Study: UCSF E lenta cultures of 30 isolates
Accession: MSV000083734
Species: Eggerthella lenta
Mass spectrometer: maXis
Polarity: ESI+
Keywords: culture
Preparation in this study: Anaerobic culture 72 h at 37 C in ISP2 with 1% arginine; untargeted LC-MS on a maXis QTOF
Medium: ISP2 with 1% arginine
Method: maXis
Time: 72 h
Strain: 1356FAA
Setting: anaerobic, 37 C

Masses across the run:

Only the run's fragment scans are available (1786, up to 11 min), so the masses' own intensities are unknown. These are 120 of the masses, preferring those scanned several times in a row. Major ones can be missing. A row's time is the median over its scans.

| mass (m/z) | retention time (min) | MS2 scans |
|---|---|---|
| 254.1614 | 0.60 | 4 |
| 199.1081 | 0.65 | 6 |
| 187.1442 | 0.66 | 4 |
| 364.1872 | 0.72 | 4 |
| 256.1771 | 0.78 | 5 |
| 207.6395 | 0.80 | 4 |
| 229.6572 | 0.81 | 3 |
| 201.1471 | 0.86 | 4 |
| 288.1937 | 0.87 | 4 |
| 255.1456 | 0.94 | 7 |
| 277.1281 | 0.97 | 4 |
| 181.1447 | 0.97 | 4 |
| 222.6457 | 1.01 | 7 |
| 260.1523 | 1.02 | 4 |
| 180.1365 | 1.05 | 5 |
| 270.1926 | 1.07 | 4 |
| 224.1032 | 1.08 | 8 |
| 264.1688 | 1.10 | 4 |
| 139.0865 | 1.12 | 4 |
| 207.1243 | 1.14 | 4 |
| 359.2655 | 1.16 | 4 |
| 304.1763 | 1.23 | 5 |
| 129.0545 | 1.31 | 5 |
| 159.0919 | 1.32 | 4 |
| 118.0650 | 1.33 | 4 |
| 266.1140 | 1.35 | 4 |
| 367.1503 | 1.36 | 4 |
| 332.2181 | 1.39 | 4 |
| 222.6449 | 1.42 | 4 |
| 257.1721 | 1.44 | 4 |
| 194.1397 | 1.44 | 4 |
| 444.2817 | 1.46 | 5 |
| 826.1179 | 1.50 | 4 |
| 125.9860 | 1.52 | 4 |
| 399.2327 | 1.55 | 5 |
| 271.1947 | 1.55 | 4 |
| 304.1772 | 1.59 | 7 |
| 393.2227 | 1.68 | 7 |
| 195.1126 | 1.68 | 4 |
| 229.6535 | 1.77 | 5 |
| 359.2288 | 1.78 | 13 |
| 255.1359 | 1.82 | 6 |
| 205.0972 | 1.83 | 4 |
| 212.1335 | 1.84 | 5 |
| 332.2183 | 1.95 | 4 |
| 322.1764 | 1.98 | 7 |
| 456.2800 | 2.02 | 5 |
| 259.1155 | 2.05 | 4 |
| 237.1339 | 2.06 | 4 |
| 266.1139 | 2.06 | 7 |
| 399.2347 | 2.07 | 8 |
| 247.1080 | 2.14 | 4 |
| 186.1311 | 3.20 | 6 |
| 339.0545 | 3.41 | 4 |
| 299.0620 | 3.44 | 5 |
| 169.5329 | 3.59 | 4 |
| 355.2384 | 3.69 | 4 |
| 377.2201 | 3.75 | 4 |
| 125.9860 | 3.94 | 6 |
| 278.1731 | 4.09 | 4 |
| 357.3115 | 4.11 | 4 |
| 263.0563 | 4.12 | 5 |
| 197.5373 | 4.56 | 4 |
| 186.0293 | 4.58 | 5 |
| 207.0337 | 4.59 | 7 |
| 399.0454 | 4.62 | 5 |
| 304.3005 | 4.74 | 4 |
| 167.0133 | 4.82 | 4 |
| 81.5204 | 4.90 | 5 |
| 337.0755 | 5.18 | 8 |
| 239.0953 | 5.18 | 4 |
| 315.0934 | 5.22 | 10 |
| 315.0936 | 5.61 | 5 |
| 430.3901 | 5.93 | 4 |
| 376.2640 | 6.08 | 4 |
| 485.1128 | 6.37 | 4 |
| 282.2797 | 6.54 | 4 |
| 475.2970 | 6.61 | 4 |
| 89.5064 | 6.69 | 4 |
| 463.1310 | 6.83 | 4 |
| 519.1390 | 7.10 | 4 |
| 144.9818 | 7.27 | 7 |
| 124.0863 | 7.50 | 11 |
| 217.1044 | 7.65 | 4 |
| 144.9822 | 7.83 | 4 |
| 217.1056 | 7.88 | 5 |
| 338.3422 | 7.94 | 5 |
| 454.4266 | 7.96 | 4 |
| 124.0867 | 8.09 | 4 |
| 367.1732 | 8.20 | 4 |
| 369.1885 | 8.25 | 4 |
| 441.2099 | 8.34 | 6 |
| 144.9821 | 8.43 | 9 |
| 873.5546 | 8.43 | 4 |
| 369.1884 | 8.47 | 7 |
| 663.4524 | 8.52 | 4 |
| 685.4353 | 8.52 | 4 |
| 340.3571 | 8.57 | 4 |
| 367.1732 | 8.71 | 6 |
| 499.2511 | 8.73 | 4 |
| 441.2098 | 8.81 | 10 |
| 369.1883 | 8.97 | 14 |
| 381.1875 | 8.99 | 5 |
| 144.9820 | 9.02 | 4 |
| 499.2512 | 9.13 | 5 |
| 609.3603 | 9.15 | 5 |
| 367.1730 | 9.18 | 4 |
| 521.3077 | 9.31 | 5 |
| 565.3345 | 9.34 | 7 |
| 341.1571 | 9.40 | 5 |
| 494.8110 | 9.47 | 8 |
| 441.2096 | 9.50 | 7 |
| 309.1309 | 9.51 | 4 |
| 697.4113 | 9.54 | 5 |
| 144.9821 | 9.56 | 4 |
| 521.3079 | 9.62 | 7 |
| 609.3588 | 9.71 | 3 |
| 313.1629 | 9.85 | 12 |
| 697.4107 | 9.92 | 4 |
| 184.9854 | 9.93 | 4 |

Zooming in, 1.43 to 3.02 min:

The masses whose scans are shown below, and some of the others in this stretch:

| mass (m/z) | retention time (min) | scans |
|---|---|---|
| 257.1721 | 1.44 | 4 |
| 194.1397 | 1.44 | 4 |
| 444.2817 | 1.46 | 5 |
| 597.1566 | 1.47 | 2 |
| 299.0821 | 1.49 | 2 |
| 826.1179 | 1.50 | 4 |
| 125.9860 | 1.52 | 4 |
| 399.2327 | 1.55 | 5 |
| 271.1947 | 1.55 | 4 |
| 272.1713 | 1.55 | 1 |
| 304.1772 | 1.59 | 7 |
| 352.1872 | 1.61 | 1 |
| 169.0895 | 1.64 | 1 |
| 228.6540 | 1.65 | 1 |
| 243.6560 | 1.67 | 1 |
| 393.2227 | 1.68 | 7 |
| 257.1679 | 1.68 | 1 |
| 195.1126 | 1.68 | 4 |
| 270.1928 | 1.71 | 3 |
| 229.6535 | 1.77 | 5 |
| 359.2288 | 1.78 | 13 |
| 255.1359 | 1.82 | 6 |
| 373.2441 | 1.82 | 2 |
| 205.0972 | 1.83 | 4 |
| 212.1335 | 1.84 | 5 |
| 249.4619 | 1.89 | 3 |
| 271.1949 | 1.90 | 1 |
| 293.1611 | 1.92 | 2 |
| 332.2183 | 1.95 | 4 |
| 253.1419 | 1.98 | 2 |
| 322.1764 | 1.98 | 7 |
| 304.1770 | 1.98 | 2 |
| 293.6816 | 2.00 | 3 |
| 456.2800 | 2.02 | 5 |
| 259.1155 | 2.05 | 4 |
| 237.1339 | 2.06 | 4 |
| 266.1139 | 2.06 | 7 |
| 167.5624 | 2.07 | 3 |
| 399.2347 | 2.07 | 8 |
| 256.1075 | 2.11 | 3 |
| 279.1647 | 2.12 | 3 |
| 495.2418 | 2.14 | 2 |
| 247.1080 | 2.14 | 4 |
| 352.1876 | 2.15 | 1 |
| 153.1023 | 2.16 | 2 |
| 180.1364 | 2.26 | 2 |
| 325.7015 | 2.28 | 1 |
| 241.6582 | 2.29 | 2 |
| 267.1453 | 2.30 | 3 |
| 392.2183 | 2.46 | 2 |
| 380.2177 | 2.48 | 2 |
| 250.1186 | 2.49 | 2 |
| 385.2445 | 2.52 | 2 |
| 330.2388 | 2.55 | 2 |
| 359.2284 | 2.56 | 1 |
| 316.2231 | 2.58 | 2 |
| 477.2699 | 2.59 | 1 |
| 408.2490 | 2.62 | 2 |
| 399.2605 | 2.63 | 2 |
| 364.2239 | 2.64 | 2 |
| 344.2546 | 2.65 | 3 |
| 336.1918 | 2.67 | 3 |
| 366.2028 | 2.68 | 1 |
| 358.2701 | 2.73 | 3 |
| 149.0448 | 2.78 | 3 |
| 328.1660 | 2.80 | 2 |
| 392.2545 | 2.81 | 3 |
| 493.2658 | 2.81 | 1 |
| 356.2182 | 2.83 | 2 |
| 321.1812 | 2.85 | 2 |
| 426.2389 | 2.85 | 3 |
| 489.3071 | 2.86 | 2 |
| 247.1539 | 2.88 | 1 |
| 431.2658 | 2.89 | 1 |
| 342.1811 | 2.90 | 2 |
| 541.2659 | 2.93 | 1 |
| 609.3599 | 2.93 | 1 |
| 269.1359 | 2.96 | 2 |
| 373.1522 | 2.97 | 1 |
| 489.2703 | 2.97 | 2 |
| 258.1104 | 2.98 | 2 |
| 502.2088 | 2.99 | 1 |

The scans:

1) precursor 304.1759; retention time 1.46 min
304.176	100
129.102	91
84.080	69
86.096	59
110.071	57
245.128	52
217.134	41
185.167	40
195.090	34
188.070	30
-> Tentatively N=C(N)NCCCC1NC(=O)C(Cc2ccccc2)NC1=O or a related isomer (C15H21N5O2, [M+H]+). A better scan would help confirm this. Estimated probability 0.57.
Peak assignments: 84.080 C5H10N+; 86.096 C5H12N+; 110.071 C5H8N3+; 129.102 C6H13N2O+; 188.070 C11H10NO2+; 217.134 C13H17N2O+; 245.128 C14H17N2O2+; 304.176 C15H22N5O2+ (precursor)

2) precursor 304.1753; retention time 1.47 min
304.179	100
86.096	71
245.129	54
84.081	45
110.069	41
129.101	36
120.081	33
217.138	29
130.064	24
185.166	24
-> Ion formula probably C15H22N5O2+. A better scan would help confirm this.

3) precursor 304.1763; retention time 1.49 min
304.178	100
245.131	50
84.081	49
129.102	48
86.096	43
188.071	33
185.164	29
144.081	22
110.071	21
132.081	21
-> Ion formula probably C15H22N5O2+. A better scan would help confirm this. Estimated probability 0.83.
Peak assignments: 84.081 C5H10N+; 86.096 C5H12N+; 110.071 C5H8N3+; 129.102 C6H13N2O+; 132.081 C9H10N+; 144.081 C10H10N+; 188.071 C11H10NO2+; 304.178 C15H22N5O2+ (precursor)

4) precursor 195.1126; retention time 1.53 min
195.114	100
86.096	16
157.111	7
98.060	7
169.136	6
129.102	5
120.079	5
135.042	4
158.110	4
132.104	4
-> Composition C10H15N2O2+; not identified further. A better scan would help confirm this.

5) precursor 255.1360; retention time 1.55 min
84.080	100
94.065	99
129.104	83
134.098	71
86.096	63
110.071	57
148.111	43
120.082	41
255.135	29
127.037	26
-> Ion formula probably C12H19N2O4+. A better scan would help confirm this.

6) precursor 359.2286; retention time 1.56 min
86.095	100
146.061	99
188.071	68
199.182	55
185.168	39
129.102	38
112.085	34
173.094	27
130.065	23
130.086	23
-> Composition C16H31N4O5+; not identified further. A better scan would help confirm this.

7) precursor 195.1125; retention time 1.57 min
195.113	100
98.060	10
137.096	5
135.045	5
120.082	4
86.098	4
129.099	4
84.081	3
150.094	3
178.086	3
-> Ion formula probably C10H15N2O2+.

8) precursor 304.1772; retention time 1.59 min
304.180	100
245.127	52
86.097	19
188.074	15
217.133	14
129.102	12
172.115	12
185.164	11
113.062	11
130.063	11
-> Composition C15H22N5O2+; not identified further. A better scan would help confirm this.

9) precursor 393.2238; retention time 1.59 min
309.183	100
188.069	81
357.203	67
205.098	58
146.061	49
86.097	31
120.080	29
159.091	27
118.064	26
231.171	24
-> Ion formula probably C17H33N2O8+. A better scan would help confirm this. Estimated probability 0.81.
Peak assignments: 86.097 C5H12N+; 146.061 C9H8NO+; 159.091 C10H11N2+; 205.098 C11H13N2O2+; 231.171 C11H23N2O3+; 309.183 C16H25N2O4+; 357.203 C17H29N2O6+

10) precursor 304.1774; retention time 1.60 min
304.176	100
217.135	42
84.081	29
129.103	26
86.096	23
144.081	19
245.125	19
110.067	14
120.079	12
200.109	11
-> Composition C15H22N5O2+; not identified further. A better scan would help confirm this.

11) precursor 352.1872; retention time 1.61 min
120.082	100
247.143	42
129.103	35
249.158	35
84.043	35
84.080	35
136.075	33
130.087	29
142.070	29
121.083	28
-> C17H26N3O5+; most likely C17H25N3O5 as [M+H]+. No structure assigned. Estimated probability 0.79.
Peak assignments: 120.082 C8H10N+; 129.103 C6H13N2O+; 130.087 C6H12NO2+; 136.075 C8H10NO+; 247.143 C14H19N2O2+
Candidates for C17H25N3O5 [M+H]+, with the chance of each: Phe-Ser-Val, CC(C)C(NC(=O)C(CO)NC(=O)C(N)Cc1ccccc1)C(=O)O, p=0.14; Tyr-Ile-Gly, CCC(C)C(NC(=O)C(N)Cc1ccc(O)cc1)C(=O)NCC(=O)O, p=0.05; Phe-Val-Ser, CC(C)C(NC(=O)C(N)Cc1ccccc1)C(=O)NC(CO)C(=O)O, p=0.05; other, p=0.76

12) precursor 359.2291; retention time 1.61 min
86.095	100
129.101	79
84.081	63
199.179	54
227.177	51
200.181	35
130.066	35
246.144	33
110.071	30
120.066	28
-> Composition C16H31N4O5+; not identified further. A better scan would help confirm this.

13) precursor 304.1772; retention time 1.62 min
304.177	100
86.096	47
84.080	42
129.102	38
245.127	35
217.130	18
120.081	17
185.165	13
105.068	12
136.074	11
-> Tentatively N=C(N)NCCCC1NC(=O)C(Cc2ccccc2)NC1=O or a related isomer (C15H21N5O2, [M+H]+). Estimated probability 0.68. Likely class: Carboxylic acids and derivatives. A better scan would help confirm this.
Peak assignments: 84.080 C5H10N+; 86.096 C5H12N+; 120.081 C8H10N+; 129.102 C6H13N2O+; 136.074 C6H8N4+•; 245.127 C12H15N5O+•; 304.177 C15H22N5O2+ (precursor)

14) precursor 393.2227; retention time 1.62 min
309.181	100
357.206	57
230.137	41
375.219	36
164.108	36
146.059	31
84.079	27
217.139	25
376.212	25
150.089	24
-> Ion formula probably C17H33N2O8+. A better scan would help confirm this.

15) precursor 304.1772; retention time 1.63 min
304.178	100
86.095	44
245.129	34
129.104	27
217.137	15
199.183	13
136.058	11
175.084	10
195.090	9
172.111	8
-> Composition C15H22N5O2+; not identified further. A better scan would help confirm this.

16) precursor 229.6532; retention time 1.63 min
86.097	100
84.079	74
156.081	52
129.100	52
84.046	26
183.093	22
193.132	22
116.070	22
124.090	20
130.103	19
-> Unknown.

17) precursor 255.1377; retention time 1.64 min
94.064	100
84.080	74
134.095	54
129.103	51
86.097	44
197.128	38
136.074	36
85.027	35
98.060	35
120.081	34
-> By mass alone: 120.081 C8H10N+, 86.097 C5H12N+, 84.080 C5H10N+.

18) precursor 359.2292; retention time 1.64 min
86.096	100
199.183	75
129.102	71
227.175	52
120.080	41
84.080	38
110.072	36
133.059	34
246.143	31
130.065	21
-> Ion formula probably C16H31N4O5+. Estimated probability 0.58.
Peak assignments: 84.080 C5H10N+; 86.096 C5H12N+; 110.072 C5H8N3+; 120.080 C8H10N+; 129.102 C6H13N2O+; 130.065 C9H8N+; 227.175 C12H23N2O2+
Candidates for C16H30N4O5 [M+H]+, with the chance of each: Ile-Leu-Asn, CCC(C)C(N)C(=O)NC(CC(C)C)C(=O)NC(CC(N)=O)C(=O)O, p=0.14; Leu-Ile-Asn, CCC(C)C(NC(=O)C(N)CC(C)C)C(=O)NC(CC(N)=O)C(=O)O, p=0.08; Ile-Ile-Asn, CCC(C)C(N)C(=O)NC(C(=O)NC(CC(N)=O)C(=O)O)C(C)CC, p=0.08; Leu-Leu-Asn, CC(C)CC(N)C(=O)NC(CC(C)C)C(=O)NC(CC(N)=O)C(=O)O, p=0.04; other, p=0.66

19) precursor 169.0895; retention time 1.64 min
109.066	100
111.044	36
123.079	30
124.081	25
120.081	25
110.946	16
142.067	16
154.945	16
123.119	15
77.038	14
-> No annotation.

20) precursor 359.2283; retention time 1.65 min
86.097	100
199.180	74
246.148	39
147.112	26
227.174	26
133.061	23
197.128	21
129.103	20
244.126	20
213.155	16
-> Ion formula probably C16H31N4O5+. Estimated probability 0.58.
Peak assignments: 86.097 C5H12N+; 129.103 C6H13N2O+; 133.061 C4H9N2O3+; 147.112 C6H15N2O2+; 197.128 C10H17N2O2+; 199.180 C11H23N2O+
Candidates for C16H30N4O5 [M+H]+, with the chance of each: Ile-Leu-Asn, CCC(C)C(N)C(=O)NC(CC(C)C)C(=O)NC(CC(N)=O)C(=O)O, p=0.15; Ile-Ile-Asn, CCC(C)C(N)C(=O)NC(C(=O)NC(CC(N)=O)C(=O)O)C(C)CC, p=0.07; Leu-Ile-Asn, CCC(C)C(NC(=O)C(N)CC(C)C)C(=O)NC(CC(N)=O)C(=O)O, p=0.04; other, p=0.74

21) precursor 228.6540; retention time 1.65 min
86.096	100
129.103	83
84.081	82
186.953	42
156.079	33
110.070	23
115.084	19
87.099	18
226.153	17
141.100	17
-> Unknown.

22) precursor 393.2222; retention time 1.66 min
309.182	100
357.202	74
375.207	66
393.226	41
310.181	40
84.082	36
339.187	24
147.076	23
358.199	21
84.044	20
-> Ion formula probably C17H33N2O8+. A better scan would help confirm this.

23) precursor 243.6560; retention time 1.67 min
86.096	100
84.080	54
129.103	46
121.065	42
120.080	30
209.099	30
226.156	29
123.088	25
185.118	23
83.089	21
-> Unknown.

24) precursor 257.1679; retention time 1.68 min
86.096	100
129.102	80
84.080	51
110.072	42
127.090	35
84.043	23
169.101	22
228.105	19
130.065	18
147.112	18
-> By mass alone: 86.096 C5H12N+, 84.080 C5H10N+.

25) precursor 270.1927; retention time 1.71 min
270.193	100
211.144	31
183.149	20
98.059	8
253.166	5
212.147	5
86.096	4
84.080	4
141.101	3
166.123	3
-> Tentatively cyclo(L-Leu-Arg), CC(C)CC1NC(=O)C(CCCNC(=N)N)NC1=O or a related isomer (C12H23N5O2, [M+H]+). Estimated probability 0.52. Likely class: Carboxylic acids and derivatives.
Peak assignments: 84.080 C5H10N+; 86.096 C5H12N+; 166.123 C10H16NO+; 183.149 C10H19N2O+; 211.144 C11H19N2O2+; 253.166 C12H21N4O2+; 270.193 C12H24N5O2+ (precursor)
Candidates for C12H23N5O2 [M+H]+, with the chance of each: cyclo(L-Leu-Arg), CC(C)CC1NC(=O)C(CCCNC(=N)N)NC1=O, p=0.44; CCC(C)C1NC(=O)C(CCCNC(=N)N)NC1=O (in silico), p=0.07; other, p=0.49

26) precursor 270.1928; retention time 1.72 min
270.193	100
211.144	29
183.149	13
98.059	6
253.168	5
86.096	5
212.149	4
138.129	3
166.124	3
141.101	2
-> C12H24N5O2+; most likely C12H23N5O2 as [M+H]+. No structure assigned. Estimated probability 0.96. Likely class: Carboxylic acids and derivatives.
Peak assignments: 86.096 C5H12N+; 98.059 C5H8NO+; 138.129 C9H16N+; 166.124 C10H16NO+; 183.149 C10H19N2O+; 211.144 C11H19N2O2+; 253.168 C12H21N4O2+; 270.193 C12H24N5O2+ (precursor)
Candidates for C12H23N5O2 [M+H]+, with the chance of each: cyclo(L-Leu-Arg), CC(C)CC1NC(=O)C(CCCNC(=N)N)NC1=O, p=0.44; CCC(C)C1NC(=O)C(CCCNC(=N)N)NC1=O (in silico), p=0.07; other, p=0.49

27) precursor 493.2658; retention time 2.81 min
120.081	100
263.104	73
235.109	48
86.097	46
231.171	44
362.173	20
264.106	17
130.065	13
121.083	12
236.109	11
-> C24H37N4O7+; most likely C24H36N4O7 as [M+H]+. No structure assigned. Estimated probability 0.98.
Peak assignments: 86.097 C5H12N+; 120.081 C8H10N+; 130.065 C9H8N+; 231.171 C11H23N2O3+; 235.109 C12H15N2O3+; 236.109 C16H14NO+; 263.104 C13H15N2O4+

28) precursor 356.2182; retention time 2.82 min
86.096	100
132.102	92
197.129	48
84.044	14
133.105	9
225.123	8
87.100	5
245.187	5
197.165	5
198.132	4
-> Composition C17H30N3O5+; not identified further. Estimated probability 1.00.
Peak assignments: 84.044 C4H6NO+; 86.096 C5H12N+; 132.102 C6H14NO2+; 197.129 C10H17N2O2+; 197.165 C11H21N2O+; 225.123 C11H17N2O3+; 245.187 C12H25N2O3+

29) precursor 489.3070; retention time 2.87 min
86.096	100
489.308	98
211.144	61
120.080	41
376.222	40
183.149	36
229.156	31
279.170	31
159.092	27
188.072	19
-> C26H41N4O5+; most likely C26H40N4O5 as [M+H]+. No structure assigned. Estimated probability 0.90.
Peak assignments: 86.096 C5H12N+; 159.092 C10H11N2+; 183.149 C10H19N2O+; 188.072 C11H10NO2+; 211.144 C11H19N2O2+; 229.156 C11H21N2O3+; 279.170 C15H23N2O3+; 376.222 C20H30N3O4+; 489.308 C26H41N4O5+ (precursor)

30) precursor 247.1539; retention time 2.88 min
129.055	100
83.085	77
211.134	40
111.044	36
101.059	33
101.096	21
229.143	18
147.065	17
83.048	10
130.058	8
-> C12H23O5+; most likely C12H22O5 as [M+H]+. No structure assigned. Estimated probability 0.98.
Peak assignments: 83.085 C6H11+; 101.059 C5H9O2+; 101.096 C6H13O+; 111.044 C6H7O2+; 129.055 C6H9O3+; 147.065 C6H11O4+; 211.134 C12H19O3+; 229.143 C12H21O4+
Candidates for C12H22O5 [M+H]+, with the chance of each: 6-(6-hydroxyhexoxy)-6-oxohexanoic acid, O=C(O)CCCCC(=O)OCCCCCCO (in silico), p=0.06; 6-(3-hydroxyhexoxy)-6-oxohexanoic acid, CCCC(O)CCOC(=O)CCCCC(=O)O, p=0.06; 6-(4-hydroxyhexoxy)-6-oxohexanoic acid, CCC(O)CCCOC(=O)CCCCC(=O)O, p=0.04; 6-(2-hydroxyhexoxy)-6-oxohexanoic acid, CCCCC(O)COC(=O)CCCCC(=O)O, p=0.04; other, p=0.80

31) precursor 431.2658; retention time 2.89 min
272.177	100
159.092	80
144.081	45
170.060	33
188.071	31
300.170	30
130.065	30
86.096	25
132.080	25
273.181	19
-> Tentatively CCC(C)C(NC(=O)C(N)Cc1c[nH]c2ccccc12)C(=O)NC(CC(C)C)C(=O)O or a related isomer (C23H34N4O4, [M+H]+). Estimated probability 0.52.
Peak assignments: 86.096 C5H12N+; 130.065 C9H8N+; 132.080 C9H10N+; 144.081 C10H10N+; 159.092 C10H11N2+; 170.060 C11H8NO+; 188.071 C11H10NO2+; 272.177 C16H22N3O+; 300.170 C17H22N3O2+
Candidates for C23H34N4O4 [M+H]+, with the chance of each: CCC(C)C(NC(=O)C(N)Cc1c[nH]c2ccccc12)C(=O)NC(CC(C)C)C(=O)O, p=0.12; CCC(C)C(NC(=O)C(CC(C)C)NC(=O)C(N)Cc1c[nH]c2ccccc12)C(=O)O, p=0.11; CCC(C)C(NC(=O)C(NC(=O)C(N)Cc1c[nH]c2ccccc12)C(C)CC)C(=O)O, p=0.09; CC(C)CC(NC(=O)C(CC(C)C)NC(=O)C(N)Cc1c[nH]c2ccccc12)C(=O)O, p=0.09; other, p=0.59

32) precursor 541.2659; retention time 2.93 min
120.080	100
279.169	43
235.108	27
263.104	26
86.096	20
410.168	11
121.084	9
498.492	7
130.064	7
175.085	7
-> C28H37N4O7+; most likely C28H36N4O7 as [M+H]+. No structure assigned. Estimated probability 0.97.
Peak assignments: 86.096 C5H12N+; 120.080 C8H10N+; 130.064 C9H8N+; 235.108 C12H15N2O3+; 263.104 C13H15N2O4+; 279.169 C15H23N2O3+

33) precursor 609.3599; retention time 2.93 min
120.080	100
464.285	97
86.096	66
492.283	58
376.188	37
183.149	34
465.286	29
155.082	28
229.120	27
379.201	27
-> By mass alone: 120.080 C8H10N+, 86.096 C5H12N+.

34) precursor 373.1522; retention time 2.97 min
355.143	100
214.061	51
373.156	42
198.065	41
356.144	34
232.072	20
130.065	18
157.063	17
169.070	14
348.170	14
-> Tentative formulas, best first: C18H21N4O5+ 0.56. The first would be C18H20N4O5 as [M+H]+. Assuming C18H21N4O5+: assigned product ions: 355.143 C18H19N4O4+, 232.072 C11H10N3O3+, 214.061 C11H8N3O2+, 130.065 C9H8N+. Neutral losses: H2O to 355.143.

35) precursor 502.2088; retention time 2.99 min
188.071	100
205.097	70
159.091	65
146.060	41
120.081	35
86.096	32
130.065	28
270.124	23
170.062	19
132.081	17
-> C27H28N5O5+; most likely C27H27N5O5 as [M+H]+. No structure assigned. Estimated probability 0.97. Likely class: Carboxylic acids and derivatives.
Peak assignments: 86.096 C5H12N+; 120.081 C8H10N+; 130.065 C9H8N+; 132.081 C9H10N+; 146.060 C9H8NO+; 188.071 C11H10NO2+; 205.097 C11H13N2O2+; 270.124 C15H16N3O2+
Candidates for C27H27N5O5 [M+H]+, with the chance of each: O=C1CCC(C(=O)NC(Cc2c[nH]c3ccccc23)C(=O)NC(Cc2c[nH]c3ccccc23)C(=O)O)N1 (in silico), p=0.14; other, p=0.86

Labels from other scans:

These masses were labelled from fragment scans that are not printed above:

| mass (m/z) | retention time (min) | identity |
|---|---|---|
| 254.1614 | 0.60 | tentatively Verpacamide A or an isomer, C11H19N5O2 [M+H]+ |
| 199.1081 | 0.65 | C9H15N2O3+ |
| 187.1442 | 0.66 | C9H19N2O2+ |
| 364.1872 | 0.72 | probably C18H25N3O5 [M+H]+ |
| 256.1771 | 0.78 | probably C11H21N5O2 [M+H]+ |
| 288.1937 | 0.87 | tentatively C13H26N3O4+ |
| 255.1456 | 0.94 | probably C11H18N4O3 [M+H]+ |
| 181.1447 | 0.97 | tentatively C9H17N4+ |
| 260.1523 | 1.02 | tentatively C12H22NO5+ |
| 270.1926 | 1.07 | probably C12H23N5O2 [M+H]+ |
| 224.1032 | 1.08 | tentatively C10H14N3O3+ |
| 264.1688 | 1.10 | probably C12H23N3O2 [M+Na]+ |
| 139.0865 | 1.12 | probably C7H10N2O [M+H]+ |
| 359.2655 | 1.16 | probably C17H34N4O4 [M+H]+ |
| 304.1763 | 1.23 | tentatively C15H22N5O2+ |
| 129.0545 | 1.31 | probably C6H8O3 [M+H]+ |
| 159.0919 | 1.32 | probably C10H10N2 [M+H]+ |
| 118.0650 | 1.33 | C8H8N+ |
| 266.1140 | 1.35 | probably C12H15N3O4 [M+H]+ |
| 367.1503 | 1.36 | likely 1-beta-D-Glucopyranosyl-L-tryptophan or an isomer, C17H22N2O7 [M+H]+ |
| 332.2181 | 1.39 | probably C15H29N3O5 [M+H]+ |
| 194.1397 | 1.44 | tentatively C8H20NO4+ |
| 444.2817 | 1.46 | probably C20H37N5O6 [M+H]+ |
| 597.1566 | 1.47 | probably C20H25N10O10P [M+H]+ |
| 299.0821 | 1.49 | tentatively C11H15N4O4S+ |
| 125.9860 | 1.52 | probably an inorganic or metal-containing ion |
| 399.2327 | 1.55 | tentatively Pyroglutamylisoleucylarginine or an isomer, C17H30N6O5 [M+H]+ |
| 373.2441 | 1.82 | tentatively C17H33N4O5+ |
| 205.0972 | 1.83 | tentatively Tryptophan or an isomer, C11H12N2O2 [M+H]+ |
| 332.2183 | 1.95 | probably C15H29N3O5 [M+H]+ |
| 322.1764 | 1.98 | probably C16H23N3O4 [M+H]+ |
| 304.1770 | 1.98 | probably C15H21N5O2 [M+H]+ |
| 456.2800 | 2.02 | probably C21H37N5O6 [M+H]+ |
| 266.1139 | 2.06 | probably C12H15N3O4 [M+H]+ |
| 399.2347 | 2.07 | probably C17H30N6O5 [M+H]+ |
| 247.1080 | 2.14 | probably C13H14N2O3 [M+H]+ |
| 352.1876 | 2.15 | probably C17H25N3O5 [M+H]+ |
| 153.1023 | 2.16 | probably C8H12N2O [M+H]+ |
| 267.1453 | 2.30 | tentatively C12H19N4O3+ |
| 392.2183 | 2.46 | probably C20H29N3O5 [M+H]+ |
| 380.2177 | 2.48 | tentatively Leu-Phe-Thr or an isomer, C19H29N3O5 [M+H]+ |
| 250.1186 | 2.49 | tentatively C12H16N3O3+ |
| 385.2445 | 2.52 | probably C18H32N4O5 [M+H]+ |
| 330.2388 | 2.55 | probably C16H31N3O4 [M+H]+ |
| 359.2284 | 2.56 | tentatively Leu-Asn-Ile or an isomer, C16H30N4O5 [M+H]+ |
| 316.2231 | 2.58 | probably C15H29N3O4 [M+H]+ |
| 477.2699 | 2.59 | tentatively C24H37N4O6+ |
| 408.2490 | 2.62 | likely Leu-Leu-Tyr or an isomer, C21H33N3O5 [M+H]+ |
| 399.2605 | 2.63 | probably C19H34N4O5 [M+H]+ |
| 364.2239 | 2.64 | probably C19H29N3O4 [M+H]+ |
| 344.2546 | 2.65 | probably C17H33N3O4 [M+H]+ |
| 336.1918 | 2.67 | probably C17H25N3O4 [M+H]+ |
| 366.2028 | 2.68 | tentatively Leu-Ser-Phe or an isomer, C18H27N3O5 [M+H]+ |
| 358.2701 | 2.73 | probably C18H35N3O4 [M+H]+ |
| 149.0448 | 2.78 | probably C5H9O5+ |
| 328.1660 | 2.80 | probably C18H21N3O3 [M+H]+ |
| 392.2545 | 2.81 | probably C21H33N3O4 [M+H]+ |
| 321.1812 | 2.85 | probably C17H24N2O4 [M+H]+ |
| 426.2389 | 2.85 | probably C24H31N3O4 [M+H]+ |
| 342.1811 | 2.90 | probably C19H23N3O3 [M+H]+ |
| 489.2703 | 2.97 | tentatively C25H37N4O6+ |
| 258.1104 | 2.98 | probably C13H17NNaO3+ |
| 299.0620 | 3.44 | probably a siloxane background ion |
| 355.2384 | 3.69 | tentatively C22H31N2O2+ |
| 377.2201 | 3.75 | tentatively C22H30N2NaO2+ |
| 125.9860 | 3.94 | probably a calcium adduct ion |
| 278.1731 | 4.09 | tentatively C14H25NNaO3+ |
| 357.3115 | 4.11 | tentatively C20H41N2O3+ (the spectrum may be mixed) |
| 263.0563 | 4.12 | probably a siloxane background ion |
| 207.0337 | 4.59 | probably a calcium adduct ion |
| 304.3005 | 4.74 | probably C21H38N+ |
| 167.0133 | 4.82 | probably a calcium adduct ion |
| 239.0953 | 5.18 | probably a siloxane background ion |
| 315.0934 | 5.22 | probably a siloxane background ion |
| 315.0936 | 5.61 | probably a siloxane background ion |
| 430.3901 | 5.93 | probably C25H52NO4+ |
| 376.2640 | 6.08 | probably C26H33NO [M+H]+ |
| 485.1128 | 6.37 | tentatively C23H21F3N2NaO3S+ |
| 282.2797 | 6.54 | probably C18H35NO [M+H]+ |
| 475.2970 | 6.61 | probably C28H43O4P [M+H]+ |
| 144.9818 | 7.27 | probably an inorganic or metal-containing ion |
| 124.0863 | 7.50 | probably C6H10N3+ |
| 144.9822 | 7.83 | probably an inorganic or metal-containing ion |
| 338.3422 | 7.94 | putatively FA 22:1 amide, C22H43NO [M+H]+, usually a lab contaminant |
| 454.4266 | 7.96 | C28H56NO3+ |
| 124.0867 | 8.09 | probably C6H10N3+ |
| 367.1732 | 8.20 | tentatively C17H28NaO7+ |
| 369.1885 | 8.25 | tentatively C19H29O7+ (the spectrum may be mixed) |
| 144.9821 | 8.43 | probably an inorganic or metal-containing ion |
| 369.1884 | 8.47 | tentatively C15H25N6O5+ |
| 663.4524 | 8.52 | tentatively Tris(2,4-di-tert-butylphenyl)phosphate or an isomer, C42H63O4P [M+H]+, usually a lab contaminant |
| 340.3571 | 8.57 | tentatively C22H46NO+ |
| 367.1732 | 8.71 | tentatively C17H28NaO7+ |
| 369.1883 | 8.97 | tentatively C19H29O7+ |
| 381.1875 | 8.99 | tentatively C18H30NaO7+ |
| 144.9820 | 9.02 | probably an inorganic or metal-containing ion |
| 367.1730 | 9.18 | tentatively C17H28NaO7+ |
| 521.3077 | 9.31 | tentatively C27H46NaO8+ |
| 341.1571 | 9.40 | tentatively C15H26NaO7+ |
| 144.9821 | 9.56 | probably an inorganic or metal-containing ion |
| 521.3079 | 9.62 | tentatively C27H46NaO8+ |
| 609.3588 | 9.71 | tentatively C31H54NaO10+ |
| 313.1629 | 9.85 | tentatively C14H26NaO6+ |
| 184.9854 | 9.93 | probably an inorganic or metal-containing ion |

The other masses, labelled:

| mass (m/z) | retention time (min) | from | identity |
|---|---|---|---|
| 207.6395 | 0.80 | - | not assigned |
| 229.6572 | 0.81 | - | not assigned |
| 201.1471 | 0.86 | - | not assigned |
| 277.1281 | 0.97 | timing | probably [M+Na]+ of the molecule that gives 255.1456 (C11H18N4O3) |
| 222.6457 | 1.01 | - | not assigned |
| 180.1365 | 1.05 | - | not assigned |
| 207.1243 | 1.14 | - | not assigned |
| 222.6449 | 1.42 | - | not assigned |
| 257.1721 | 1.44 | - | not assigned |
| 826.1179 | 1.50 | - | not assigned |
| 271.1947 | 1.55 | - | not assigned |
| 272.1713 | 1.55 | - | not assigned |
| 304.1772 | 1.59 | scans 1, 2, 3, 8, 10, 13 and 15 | tentatively N=C(N)NCCCC1NC(=O)C(Cc2ccccc2)NC1=O or an isomer, C15H21N5O2 [M+H]+ |
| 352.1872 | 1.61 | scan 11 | probably C17H25N3O5 [M+H]+ |
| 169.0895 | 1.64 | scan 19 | not assigned |
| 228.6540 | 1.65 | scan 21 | not assigned |
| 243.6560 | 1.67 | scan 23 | not assigned |
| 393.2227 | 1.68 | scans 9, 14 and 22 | tentatively C17H33N2O8+ |
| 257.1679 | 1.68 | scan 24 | not assigned |
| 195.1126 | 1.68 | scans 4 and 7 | probably C10H15N2O2+ |
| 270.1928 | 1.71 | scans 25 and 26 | tentatively cyclo(L-Leu-Arg) or an isomer, C12H23N5O2 [M+H]+ |
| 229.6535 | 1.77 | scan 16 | not assigned |
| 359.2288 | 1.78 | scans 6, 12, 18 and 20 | probably C16H31N4O5+ |
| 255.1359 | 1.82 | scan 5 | tentatively C12H19N2O4+ |
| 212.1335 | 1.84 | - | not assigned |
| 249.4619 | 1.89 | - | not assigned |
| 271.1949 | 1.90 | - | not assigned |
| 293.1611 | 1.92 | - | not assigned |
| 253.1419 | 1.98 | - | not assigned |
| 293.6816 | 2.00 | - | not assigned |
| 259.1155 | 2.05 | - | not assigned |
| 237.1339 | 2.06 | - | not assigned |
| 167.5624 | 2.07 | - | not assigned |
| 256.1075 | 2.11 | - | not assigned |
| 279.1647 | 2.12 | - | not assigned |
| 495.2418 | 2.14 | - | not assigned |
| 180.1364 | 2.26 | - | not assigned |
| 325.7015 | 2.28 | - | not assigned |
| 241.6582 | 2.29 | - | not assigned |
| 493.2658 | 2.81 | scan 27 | probably C24H36N4O7 [M+H]+ |
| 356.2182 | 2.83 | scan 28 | C17H30N3O5+ |
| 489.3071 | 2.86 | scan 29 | probably C26H40N4O5 [M+H]+ |
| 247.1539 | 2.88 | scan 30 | probably C12H22O5 [M+H]+ |
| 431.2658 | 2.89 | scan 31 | tentatively CCC(C)C(NC(=O)C(N)Cc1c[nH]c2ccccc12)C(=O)NC(CC(C)C)C(=O)O or an isomer, C23H34N4O4 [M+H]+ |
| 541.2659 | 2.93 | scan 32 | probably C28H36N4O7 [M+H]+ |
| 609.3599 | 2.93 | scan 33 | not assigned |
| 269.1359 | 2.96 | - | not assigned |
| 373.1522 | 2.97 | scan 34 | not assigned |
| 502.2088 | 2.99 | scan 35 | probably C27H27N5O5 [M+H]+ |
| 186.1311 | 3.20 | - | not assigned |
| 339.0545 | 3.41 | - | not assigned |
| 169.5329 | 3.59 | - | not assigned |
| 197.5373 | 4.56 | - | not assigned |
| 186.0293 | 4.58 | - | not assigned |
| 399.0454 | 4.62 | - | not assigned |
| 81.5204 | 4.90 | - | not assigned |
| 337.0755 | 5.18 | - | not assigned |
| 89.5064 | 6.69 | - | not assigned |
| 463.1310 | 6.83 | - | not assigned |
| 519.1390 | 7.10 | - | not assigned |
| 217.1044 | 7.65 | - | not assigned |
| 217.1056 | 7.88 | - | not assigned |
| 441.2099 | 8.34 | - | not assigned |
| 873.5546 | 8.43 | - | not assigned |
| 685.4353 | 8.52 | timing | probably [M+Na]+ of the molecule that gives 663.4524 (tentatively Tris(2,4-di-tert-butylphenyl)phosphate or an isomer), usually a lab contaminant |
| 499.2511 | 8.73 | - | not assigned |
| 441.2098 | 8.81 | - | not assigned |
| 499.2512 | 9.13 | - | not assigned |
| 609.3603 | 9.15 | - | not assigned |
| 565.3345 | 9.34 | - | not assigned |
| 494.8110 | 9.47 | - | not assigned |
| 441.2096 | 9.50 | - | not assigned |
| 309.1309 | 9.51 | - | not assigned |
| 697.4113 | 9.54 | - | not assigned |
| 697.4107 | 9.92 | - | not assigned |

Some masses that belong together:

- At 0.94 min, 2 masses probably come from one molecule, C11H18N4O3: 255.1456 [M+H]+ and 277.1281 [M+Na]+.
- At 8.52 min, 2 masses probably come from one molecule, tentatively Tris(2,4-di-tert-butylphenyl)phosphate or an isomer (C42H63O4P), usually a lab contaminant: 663.4524 [M+H]+ and 685.4353 [M+Na]+.